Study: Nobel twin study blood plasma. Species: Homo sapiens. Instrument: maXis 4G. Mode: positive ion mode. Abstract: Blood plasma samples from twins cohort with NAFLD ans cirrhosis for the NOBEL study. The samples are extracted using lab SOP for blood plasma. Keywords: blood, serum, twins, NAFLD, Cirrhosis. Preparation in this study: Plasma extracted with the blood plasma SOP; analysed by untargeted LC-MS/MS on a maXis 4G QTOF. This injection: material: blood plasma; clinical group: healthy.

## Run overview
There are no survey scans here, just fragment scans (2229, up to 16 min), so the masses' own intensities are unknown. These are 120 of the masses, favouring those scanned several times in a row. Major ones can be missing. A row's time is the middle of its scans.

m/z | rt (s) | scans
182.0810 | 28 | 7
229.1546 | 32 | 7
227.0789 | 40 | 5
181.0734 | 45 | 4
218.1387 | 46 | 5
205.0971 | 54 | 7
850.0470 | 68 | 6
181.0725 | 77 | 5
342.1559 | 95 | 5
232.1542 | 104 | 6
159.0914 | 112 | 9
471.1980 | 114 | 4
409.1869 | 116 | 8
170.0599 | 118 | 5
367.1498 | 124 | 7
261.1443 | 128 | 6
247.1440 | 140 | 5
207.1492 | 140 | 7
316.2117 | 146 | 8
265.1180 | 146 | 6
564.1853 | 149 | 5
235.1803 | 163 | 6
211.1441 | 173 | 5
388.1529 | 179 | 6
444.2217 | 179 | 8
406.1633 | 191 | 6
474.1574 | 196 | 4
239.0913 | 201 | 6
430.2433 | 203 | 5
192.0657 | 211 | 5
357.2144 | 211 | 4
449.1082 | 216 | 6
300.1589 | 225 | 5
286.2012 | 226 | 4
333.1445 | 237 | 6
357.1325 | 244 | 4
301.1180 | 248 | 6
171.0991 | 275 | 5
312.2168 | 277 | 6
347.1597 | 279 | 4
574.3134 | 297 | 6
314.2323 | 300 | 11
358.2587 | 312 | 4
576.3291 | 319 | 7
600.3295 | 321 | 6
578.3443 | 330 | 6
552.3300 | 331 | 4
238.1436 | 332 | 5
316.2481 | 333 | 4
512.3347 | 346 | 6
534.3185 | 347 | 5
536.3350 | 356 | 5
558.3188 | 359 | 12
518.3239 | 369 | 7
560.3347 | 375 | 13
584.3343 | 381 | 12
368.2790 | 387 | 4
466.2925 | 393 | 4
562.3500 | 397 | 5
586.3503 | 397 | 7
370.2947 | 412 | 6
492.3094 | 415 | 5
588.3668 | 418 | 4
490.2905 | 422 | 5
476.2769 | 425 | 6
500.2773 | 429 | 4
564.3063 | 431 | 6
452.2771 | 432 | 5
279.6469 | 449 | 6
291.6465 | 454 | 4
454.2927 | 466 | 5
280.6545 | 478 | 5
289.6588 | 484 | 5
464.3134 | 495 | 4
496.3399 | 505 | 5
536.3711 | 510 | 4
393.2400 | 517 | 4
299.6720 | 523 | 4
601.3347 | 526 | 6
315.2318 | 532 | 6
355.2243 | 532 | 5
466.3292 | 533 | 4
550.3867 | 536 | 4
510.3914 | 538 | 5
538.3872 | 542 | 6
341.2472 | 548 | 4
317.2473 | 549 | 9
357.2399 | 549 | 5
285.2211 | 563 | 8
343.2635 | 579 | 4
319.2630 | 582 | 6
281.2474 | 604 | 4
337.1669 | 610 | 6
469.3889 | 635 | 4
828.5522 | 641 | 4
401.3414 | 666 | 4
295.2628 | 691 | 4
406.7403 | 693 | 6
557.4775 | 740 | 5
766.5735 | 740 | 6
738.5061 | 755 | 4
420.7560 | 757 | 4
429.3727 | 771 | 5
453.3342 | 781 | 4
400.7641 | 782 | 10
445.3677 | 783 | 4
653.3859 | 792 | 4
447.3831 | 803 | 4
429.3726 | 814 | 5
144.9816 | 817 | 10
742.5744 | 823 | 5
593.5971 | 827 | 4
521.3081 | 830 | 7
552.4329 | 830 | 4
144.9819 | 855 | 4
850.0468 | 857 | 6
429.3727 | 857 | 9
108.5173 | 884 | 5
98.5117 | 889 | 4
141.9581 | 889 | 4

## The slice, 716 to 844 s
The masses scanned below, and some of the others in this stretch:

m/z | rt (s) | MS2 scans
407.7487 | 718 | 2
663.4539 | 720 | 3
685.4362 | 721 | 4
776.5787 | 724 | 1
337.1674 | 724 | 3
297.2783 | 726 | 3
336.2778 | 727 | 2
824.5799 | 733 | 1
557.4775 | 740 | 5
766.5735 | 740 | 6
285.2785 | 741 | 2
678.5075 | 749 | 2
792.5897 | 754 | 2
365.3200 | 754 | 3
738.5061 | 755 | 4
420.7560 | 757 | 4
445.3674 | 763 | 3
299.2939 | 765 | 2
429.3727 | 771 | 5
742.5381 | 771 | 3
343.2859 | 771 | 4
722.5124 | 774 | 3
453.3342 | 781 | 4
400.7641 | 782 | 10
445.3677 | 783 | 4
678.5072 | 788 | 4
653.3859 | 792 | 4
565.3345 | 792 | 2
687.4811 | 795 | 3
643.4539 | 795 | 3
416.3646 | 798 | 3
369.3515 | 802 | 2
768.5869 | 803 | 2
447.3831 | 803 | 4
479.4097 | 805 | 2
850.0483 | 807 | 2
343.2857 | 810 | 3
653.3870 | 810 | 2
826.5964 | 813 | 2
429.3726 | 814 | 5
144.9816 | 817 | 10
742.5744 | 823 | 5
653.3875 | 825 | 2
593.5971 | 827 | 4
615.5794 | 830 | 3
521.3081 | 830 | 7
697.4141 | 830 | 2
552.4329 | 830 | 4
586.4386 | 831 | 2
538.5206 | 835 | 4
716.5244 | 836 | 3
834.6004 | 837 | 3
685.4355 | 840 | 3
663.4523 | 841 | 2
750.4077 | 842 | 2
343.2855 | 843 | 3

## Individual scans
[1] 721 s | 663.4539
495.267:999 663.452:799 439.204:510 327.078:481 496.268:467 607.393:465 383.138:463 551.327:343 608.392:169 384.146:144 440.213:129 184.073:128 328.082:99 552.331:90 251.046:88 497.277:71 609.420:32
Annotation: Ion formula C42H64O4P+; adduct and structure open.

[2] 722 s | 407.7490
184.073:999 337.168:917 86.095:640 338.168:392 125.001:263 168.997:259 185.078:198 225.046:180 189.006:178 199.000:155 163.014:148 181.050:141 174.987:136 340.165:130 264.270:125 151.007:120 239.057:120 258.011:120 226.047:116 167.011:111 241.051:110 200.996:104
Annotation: Formula: undetermined. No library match.

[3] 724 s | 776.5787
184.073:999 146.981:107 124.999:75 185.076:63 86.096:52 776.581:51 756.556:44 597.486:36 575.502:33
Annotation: Ion formula probably C42H83NO9P+. Estimated probability 0.62.
Peak assignments: 776.581 precursor; 184.073 C5H15NO4P+; 124.999 C2H6O4P+; 86.096 C5H12N+

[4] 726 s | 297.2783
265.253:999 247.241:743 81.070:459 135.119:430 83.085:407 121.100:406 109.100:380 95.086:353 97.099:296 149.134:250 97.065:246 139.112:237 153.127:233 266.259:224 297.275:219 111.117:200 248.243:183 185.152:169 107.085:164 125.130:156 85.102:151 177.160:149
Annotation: Likely formula C19H36O2 ([M+H]+, ion C19H37O2+). Estimated probability 0.82. Class: Fatty Acyls.
Peak assignments: 297.275 precursor; 265.253 C18H33O+ loss of CH4O; 247.241 C18H31+; 185.152 C11H21O2+; 153.127 C10H17O+; 139.112 C9H15O+; 111.117 C8H15+; 109.100 C8H13+; 107.085 C8H11+; 97.065 C6H9O+; 95.086 C7H11+; 85.102 C6H13+; 83.085 C6H11+; 81.070 C6H9+

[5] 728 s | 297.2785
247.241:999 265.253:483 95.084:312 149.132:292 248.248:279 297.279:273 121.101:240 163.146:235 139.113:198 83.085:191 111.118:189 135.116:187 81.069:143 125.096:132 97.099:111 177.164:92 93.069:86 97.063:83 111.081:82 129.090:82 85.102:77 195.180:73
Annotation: Likely formula C19H36O2 ([M+H]+, ion C19H37O2+). Estimated probability 0.81.
Peak assignments: 297.279 precursor; 247.241 C18H31+; 149.132 C11H17+; 135.116 C10H15+; 129.090 C7H13O2+; 125.096 C8H13O+; 121.101 C9H13+; 111.081 C7H11O+; 95.084 C7H11+; 83.085 C6H11+; 81.069 C6H9+

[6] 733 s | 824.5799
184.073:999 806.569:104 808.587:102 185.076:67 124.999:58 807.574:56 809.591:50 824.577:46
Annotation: Lipid PC 38:5;O (C46H82NO9P, [M+H]+); chains and positions are not fixed. Estimated probability 0.90.
Peak assignments: 824.577 precursor; 806.569 C46H81NO8P+ loss of H2O; 184.073 C5H15NO4P+; 124.999 C2H6O4P+

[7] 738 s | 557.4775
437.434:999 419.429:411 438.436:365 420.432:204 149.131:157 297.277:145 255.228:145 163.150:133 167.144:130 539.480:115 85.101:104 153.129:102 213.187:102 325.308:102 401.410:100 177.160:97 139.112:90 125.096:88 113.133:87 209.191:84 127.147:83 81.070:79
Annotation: Small ions: 125.096 C8H13O+, 113.133 C8H17+, 85.101 C6H13+, 81.070 C6H9+. Formula: undetermined. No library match.

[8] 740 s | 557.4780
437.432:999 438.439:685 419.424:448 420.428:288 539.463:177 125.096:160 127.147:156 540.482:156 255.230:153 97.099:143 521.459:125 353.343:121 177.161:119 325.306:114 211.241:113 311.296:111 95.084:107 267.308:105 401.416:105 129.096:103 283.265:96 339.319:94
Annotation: Small ions: 125.096 C8H13O+. Formula: undetermined. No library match.

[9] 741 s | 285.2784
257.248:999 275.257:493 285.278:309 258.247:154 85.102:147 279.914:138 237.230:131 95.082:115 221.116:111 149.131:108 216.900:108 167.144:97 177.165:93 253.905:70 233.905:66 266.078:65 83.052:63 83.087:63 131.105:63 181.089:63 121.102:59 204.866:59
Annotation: Ion formula C18H37O2+; adduct and structure open.

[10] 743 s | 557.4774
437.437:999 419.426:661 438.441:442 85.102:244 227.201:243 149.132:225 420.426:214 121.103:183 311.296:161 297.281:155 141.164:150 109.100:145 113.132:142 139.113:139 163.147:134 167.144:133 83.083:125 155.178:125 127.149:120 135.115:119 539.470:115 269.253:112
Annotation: Small ions: 149.132 C11H17+, 141.164 C10H21+. Formula: undetermined. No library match.

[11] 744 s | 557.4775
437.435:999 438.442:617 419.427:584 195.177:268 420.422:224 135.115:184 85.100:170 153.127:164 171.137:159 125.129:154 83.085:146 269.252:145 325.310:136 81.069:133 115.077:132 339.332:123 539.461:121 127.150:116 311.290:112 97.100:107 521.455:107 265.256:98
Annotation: Neutral losses: 2 H2O to 521.455. Small ions: 171.137 C10H19O2+, 153.127 C10H17O+, 83.085 C6H11+. Formula: undetermined. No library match.

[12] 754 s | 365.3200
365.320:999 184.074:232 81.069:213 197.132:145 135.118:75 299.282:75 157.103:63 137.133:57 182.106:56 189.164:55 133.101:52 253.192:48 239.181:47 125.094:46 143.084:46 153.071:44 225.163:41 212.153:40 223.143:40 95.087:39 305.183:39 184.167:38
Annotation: Small ions: 133.101 C10H13+, 81.069 C6H9+. Formula: undetermined. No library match.

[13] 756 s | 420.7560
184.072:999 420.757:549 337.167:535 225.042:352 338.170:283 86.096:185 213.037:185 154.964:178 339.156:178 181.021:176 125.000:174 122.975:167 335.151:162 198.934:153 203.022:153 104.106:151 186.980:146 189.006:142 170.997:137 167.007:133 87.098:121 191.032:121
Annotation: Small ions: 86.096 C5H12N+. Formula: undetermined. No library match.

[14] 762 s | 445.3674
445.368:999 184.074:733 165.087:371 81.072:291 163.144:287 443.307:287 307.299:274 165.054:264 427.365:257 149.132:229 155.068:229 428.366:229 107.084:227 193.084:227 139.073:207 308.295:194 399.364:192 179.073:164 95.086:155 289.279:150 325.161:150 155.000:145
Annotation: Small ions: 149.132 C11H17+. Formula: undetermined. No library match.

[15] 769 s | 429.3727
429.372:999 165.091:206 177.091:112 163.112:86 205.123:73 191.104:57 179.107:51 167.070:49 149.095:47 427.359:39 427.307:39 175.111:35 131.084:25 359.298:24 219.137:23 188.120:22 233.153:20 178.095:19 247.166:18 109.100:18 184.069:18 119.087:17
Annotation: Ion formula probably C29H49O2+. Estimated probability 0.88.
Peak assignments: 429.372 precursor; 233.153 C15H21O2+; 219.137 C14H19O2+; 205.123 C13H17O2+; 188.120 C13H16O+•; 179.107 C11H15O2+; 177.091 C11H13O2+; 175.111 C12H15O+; 165.091 C10H13O2+; 163.112 C11H15O+; 149.095 C10H13O+; 109.100 C8H13+

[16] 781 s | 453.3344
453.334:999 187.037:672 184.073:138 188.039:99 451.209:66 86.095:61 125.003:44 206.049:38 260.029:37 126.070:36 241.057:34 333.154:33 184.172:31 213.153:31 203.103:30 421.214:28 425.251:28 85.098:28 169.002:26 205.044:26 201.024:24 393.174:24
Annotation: Ion formula probably C28H46NaO3+. This ion alone may not settle the call.

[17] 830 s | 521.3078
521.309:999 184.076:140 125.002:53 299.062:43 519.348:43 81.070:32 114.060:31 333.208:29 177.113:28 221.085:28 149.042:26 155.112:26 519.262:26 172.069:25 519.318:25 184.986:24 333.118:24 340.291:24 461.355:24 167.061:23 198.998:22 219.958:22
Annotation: Small ions: 81.070 C6H9+. Formula: undetermined. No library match.

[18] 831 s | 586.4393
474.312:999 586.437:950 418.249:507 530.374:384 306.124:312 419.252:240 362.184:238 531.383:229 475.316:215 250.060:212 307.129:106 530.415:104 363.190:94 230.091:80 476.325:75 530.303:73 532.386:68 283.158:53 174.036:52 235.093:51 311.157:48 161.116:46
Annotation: Likely formula C36H60NO3P ([M+H]+, ion C36H61NO3P+). This scan alone may not settle the call. Estimated probability 0.71.
Peak assignments: 586.437 precursor; 531.383 C32H54NO3P+•; 530.374 C32H53NO3P+ loss of C4H8; 474.312 C28H45NO3P+; 418.249 C24H37NO3P+

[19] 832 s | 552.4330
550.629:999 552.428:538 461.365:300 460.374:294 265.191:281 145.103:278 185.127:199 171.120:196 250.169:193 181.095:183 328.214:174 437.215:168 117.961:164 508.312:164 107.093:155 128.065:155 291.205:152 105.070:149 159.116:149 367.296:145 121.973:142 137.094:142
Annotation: Small ions: 159.116 C12H15+, 105.070 C8H9+. Formula: undetermined. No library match.

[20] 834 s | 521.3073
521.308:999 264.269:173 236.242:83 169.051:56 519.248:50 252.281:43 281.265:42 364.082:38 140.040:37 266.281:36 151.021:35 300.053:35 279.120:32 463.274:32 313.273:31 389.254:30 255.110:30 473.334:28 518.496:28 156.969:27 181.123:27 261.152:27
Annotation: Likely siloxane background ion. This scan alone may not settle the call. Estimated probability 0.93.

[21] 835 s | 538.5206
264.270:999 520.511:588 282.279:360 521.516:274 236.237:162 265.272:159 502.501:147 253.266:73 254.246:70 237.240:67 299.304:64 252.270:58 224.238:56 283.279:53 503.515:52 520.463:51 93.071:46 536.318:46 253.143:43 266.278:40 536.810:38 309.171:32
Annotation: Ion formula probably C34H68NO3+. This scan alone may not settle the call.

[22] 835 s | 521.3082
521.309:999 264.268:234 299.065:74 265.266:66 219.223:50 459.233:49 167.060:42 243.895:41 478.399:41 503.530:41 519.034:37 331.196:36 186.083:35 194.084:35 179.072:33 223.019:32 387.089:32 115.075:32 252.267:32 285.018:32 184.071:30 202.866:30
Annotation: Likely siloxane background ion. This scan alone may not settle the call. Estimated probability 0.93.

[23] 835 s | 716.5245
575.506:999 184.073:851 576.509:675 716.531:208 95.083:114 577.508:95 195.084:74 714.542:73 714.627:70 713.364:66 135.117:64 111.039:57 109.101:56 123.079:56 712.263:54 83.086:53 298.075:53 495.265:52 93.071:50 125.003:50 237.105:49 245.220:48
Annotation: Ion formula C39H75NO8P+; adduct and structure open. This scan alone may not settle the call. Estimated probability 0.96.
Peak assignments: 576.509 C33H71NO4P+; 184.073 C5H15NO4P+; 135.117 C10H15+; 123.079 C8H11O+; 109.101 C8H13+

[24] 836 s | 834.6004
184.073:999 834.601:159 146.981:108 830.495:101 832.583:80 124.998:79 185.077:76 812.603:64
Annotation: Likely formula C48H84NO8P ([M+H]+, ion C48H85NO8P+). This scan alone may not settle the call. Estimated probability 0.90.
Peak assignments: 834.601 precursor; 184.073 C5H15NO4P+

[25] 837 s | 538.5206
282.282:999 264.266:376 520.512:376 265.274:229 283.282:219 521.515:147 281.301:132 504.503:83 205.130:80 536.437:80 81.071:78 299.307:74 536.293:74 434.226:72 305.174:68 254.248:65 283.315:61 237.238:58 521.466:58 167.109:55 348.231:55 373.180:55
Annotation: Ion formula probably C34H68NO3+. This scan alone may not settle the call.

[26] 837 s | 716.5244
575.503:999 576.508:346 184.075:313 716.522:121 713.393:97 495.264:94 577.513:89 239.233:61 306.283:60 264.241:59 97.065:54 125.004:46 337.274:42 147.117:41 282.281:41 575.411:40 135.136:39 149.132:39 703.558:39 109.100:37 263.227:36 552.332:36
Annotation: Ion formula C39H75NO8P+; adduct and structure open. Estimated probability 0.94. Class: Glycerophospholipids. This scan alone may not settle the call.
Peak assignments: 716.522 precursor; 575.503 C37H67O4+; 337.274 C21H37O3+; 147.117 C11H15+; 97.065 C6H9O+

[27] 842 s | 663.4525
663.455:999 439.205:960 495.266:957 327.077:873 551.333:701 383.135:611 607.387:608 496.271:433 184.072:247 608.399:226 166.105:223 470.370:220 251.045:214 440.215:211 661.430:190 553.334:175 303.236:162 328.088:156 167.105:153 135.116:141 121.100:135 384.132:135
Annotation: Ion formula C42H64O4P+; adduct and structure open.

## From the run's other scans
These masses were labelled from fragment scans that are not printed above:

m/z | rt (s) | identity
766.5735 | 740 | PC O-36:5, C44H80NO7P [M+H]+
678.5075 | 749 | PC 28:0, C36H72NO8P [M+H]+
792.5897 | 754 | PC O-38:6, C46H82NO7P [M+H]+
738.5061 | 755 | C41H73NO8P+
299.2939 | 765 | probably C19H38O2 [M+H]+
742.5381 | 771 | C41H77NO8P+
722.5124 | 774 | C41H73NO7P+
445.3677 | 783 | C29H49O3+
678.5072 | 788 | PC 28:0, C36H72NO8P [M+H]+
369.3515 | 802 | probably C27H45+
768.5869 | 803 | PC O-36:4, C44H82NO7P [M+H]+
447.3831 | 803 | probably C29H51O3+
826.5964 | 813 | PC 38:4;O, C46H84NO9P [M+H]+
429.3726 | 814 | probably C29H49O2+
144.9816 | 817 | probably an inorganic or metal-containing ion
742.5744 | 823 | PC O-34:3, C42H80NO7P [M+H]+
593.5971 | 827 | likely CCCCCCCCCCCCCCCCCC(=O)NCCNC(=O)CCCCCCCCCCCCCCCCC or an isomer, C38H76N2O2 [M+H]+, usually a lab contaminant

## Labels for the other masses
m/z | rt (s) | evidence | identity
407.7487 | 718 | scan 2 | unknown
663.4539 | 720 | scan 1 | probably C42H64O4P+
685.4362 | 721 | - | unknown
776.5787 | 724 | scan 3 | tentatively C42H83NO9P+
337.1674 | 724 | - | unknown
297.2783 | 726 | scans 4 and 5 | probably C19H36O2 [M+H]+
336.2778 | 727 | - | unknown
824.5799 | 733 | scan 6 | PC 38:5;O, C46H82NO9P [M+H]+
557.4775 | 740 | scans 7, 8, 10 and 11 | unknown
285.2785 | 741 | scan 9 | probably C18H37O2+
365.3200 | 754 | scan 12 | unknown
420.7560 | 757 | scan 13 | unknown
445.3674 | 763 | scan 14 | unknown
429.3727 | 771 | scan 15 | tentatively C29H49O2+
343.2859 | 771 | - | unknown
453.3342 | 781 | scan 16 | tentatively C28H46NaO3+
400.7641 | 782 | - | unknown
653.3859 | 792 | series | likely a PEG-type polymer or detergent, in a series with steps of C2H4O
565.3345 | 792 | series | likely a PEG-type polymer or detergent, in a series with steps of C2H4O
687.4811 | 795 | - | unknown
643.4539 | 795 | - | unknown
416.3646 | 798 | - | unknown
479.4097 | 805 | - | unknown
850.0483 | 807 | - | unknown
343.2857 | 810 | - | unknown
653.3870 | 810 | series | likely a PEG-type polymer or detergent, in a series with steps of C2H4O
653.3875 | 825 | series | likely a PEG-type polymer or detergent, in a series with steps of C2H4O
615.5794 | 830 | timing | probably [M+Na]+ of the molecule that gives 593.5971 (C38H76N2O2), usually a lab contaminant
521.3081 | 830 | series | likely a PEG-type polymer or detergent, in a series with steps of C2H4O
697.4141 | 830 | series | likely a PEG-type polymer or detergent, in a series with steps of C2H4O
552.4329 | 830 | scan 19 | unknown
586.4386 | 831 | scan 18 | probably C36H60NO3P [M+H]+
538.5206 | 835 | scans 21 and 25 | tentatively C34H68NO3+
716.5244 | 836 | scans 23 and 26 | probably C39H75NO8P+
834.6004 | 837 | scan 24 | probably C48H84NO8P [M+H]+
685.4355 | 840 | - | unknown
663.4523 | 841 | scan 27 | probably C42H64O4P+
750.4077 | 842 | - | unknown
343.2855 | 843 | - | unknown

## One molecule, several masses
- At 827 s, 2 masses probably come from one molecule, likely CCCCCCCCCCCCCCCCCC(=O)NCCNC(=O)CCCCCCCCCCCCCCCCC or an isomer (C38H76N2O2), usually a lab contaminant: 593.5971 [M+H]+ and 615.5794 [M+Na]+.